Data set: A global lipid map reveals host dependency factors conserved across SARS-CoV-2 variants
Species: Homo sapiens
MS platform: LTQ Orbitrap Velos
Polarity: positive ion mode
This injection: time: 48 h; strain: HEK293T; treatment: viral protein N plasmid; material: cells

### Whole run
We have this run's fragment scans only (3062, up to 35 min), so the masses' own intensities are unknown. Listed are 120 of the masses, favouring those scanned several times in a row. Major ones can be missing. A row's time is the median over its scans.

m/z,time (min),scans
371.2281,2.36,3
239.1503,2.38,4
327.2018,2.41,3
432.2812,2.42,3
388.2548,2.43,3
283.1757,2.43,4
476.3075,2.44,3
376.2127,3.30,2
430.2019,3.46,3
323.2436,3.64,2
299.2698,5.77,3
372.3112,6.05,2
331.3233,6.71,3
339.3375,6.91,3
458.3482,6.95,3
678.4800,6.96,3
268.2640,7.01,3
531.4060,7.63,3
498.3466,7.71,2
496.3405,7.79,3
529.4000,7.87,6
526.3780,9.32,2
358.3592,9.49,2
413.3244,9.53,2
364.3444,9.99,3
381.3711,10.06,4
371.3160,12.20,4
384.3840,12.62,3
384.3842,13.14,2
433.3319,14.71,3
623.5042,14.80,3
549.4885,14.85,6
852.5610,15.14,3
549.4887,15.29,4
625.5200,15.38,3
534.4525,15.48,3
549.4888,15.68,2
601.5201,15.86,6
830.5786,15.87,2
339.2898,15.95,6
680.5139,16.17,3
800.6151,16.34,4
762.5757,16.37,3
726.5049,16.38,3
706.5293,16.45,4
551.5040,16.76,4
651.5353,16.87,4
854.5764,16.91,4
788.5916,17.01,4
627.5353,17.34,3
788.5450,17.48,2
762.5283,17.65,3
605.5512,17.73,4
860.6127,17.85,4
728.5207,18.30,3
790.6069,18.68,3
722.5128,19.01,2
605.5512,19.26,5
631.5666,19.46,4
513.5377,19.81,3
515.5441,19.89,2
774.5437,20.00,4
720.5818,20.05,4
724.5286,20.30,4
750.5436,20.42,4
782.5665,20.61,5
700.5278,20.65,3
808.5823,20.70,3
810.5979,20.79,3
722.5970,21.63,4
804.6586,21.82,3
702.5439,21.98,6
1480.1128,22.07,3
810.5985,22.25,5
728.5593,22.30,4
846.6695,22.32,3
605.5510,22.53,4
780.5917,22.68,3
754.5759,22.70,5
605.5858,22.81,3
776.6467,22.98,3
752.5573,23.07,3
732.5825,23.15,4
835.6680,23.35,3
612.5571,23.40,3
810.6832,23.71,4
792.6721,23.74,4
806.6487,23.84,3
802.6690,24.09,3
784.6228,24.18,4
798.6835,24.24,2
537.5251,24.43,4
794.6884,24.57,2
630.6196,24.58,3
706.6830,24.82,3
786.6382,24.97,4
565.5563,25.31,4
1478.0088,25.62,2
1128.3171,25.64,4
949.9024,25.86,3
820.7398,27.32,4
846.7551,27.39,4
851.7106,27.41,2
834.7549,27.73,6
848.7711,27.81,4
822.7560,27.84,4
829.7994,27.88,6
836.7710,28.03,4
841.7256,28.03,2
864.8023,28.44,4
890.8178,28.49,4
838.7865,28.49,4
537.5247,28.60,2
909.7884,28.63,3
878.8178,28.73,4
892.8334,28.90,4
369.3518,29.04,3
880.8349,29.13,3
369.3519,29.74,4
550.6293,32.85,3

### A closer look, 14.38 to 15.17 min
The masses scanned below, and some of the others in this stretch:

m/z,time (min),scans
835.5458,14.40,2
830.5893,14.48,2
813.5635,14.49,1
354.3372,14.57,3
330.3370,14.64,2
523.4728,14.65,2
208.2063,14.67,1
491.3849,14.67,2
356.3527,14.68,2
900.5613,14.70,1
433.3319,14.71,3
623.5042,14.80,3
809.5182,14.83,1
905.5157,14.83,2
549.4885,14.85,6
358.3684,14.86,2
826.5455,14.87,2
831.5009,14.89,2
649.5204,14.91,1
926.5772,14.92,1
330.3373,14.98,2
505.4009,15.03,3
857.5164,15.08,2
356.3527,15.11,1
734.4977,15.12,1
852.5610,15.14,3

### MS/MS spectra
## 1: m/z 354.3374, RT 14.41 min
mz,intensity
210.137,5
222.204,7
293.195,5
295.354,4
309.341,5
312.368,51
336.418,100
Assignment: Best ion formula, uncertain: C22H44NO2+. This scan alone may not settle the call. Much of the strong signal is not assigned to this ion.

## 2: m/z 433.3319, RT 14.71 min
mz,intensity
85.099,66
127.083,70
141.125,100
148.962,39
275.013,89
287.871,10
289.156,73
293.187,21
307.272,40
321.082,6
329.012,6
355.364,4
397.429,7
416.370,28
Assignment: Best ion formula, uncertain: C27H45O4+. This scan alone may not settle the call. Much of the strong signal is not assigned to this ion.

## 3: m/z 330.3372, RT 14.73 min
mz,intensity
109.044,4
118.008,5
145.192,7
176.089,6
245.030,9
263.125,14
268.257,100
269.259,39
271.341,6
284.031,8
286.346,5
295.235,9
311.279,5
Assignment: Best ion formula, uncertain: C20H44NO2+. Much of the strong signal is not assigned to this ion.

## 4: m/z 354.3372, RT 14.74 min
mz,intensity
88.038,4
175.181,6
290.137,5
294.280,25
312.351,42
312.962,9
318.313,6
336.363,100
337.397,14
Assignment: Best ion formula, uncertain: C22H44NO2+. Much of the strong signal is not assigned to this ion.

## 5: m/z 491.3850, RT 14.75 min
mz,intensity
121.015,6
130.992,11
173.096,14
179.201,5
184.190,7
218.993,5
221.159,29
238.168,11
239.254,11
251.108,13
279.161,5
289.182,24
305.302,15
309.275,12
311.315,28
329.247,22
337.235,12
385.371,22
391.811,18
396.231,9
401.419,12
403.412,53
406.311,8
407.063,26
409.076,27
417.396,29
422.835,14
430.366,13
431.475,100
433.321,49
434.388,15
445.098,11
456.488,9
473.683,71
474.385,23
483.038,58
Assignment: Best ion formula, uncertain: C29H51N2O4+. This scan alone may not settle the call. Much of the strong signal is not assigned to this ion.

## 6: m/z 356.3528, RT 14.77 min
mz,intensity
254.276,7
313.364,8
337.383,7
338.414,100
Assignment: Ion formula C22H46NO2+; adduct and structure open. Much of the strong signal is not assigned to this ion.

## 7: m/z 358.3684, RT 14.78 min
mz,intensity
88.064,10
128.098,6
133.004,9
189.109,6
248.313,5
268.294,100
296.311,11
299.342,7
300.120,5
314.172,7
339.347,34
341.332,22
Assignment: Best ion formula, uncertain: C22H48NO2+.

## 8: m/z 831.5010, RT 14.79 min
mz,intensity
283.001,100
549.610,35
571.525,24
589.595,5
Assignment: Probably PI 32:1, C41H77O13P, as [M+Na]+. This scan alone may not settle the call. (p = 0.72)

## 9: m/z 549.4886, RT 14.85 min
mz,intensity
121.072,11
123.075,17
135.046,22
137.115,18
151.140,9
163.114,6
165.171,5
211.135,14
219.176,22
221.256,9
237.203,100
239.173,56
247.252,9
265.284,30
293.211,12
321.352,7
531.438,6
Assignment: Ion formula C35H65O4+; adduct and structure open. This scan alone may not settle the call. Much of the strong signal is not assigned to this ion.

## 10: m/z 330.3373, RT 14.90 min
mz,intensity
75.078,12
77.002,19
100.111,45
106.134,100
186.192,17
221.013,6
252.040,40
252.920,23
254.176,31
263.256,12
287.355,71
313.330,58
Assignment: Best ion formula, uncertain: C20H44NO2+. Much of the strong signal is not assigned to this ion.

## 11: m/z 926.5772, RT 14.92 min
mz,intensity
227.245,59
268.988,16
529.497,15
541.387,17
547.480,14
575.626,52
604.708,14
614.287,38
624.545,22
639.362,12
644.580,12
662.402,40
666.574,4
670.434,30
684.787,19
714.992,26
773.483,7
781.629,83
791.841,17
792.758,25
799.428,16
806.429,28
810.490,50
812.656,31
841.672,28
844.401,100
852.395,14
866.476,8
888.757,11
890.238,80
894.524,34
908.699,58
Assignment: Best ion formula, uncertain: C49H85NO13P+. This scan alone may not settle the call. Much of the strong signal is not assigned to this ion.

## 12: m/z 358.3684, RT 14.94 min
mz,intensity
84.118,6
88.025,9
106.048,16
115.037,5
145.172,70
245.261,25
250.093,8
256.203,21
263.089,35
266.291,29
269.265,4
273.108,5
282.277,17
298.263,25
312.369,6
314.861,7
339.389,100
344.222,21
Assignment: Best ion formula, uncertain: C22H48NO2+. Much of the strong signal is not assigned to this ion.

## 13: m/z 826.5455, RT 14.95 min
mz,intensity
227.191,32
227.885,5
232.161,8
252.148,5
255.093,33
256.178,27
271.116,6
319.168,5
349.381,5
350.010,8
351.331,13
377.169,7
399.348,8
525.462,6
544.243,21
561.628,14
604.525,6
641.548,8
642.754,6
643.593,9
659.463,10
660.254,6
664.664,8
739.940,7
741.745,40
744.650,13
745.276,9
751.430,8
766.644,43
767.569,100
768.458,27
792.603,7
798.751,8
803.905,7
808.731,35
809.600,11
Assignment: Appears at about the same time as scan 8, and the two masses fit one molecule, C41H77O13P, as [M+Na]+ there and [M+NH4]+ here. The ion is then C41H81NO13P+.

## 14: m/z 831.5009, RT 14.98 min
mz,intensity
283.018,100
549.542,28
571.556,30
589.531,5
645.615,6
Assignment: Ion C41H77NaO13P+, likely [M+Na]+ of C41H77O13P; structure open. (p = 0.89).
Peak assignments:
- 283.018 = C6H13NaO9P+

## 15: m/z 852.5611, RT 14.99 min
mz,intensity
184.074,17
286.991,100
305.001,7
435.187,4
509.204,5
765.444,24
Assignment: Best ion formula, uncertain: C43H83NO13P+. This ion alone may not settle the call. (p = 0.77).
Peak assignments:
- 286.991 = C9H5NO10+•
- 184.074 = C5H15NO4P+

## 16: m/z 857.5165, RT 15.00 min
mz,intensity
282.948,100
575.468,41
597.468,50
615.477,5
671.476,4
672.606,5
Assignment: Probably PI 34:2, C43H79O13P, as [M+Na]+. This scan alone may not settle the call. (p = 0.75).
Peak assignments:
- 671.476 = C37H67O10+
- 575.468 = C36H63O5+
- 282.948 = C6H4O11P+

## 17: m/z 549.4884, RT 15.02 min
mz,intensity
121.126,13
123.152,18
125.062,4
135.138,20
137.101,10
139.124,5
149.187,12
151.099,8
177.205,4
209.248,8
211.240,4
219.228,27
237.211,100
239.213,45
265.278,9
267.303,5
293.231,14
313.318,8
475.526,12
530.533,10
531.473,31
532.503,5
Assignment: Ion formula C35H65O4+; adduct and structure open. This scan alone may not settle the call. Much of the strong signal is not assigned to this ion.

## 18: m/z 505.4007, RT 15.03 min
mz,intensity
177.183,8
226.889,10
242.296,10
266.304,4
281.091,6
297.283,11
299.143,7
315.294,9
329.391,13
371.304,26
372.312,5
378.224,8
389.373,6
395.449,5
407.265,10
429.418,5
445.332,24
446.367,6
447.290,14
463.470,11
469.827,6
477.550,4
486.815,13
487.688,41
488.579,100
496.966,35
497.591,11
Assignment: Best ion formula, uncertain: C30H53N2O4+. This scan alone may not settle the call. Much of the strong signal is not assigned to this ion.

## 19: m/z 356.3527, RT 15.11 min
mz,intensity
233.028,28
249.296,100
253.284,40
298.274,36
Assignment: Ion formula C22H46NO2+; adduct and structure open. Much of the strong signal is not assigned to this ion.

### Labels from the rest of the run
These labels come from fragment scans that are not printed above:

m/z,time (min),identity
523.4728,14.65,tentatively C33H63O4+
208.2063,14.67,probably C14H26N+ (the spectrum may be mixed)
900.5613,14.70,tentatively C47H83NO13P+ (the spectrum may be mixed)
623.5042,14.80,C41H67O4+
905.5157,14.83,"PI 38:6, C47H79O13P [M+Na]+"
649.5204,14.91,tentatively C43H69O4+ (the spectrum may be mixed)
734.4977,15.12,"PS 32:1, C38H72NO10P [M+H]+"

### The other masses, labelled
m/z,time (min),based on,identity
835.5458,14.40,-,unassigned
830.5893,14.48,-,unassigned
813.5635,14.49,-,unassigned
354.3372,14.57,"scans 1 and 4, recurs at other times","tentatively C22H44NO2+ (the spectrum may be mixed) (perhaps background, or a peak's tail)"
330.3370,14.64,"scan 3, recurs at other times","tentatively C20H44NO2+ (the spectrum may be mixed) (perhaps background, or a peak's tail)"
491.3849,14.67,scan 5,tentatively C29H51N2O4+ (the spectrum may be mixed)
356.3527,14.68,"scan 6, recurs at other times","probably C22H46NO2+ (the spectrum may be mixed) (perhaps background, or a peak's tail)"
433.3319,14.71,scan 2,tentatively C27H45O4+ (the spectrum may be mixed)
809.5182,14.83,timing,probably [M+H]+ of the molecule that gives 831.5009 (likely PI 32:1)
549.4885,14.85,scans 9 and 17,probably C35H65O4+ (the spectrum may be mixed)
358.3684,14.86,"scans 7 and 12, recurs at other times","tentatively C22H48NO2+ (perhaps background, or a peak's tail)"
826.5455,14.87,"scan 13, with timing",probably [M+NH4]+ of the molecule that gives 831.5009 (likely PI 32:1)
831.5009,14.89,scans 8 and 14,"likely PI 32:1, C41H77O13P [M+Na]+"
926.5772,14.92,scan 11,tentatively C49H85NO13P+ (the spectrum may be mixed)
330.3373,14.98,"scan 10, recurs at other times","tentatively C20H44NO2+ (the spectrum may be mixed) (perhaps background, or a peak's tail)"
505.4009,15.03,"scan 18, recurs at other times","tentatively C30H53N2O4+ (the spectrum may be mixed) (perhaps background, or a peak's tail)"
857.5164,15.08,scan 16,"likely PI 34:2, C43H79O13P [M+Na]+"
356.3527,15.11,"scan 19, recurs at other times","probably C22H46NO2+ (the spectrum may be mixed) (perhaps background, or a peak's tail)"
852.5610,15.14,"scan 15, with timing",probably [M+NH4]+ of the molecule that gives 857.5164 (likely PI 34:2)

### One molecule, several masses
- At 14.89 min, 3 masses probably come from one molecule, likely PI 32:1 (C41H77O13P): 831.5009 [M+Na]+, 809.5182 [M+H]+ and 826.5455 [M+NH4]+.
- At 15.08 min, 2 masses probably come from one molecule, likely PI 34:2 (C43H79O13P): 857.5164 [M+Na]+ and 852.5610 [M+NH4]+.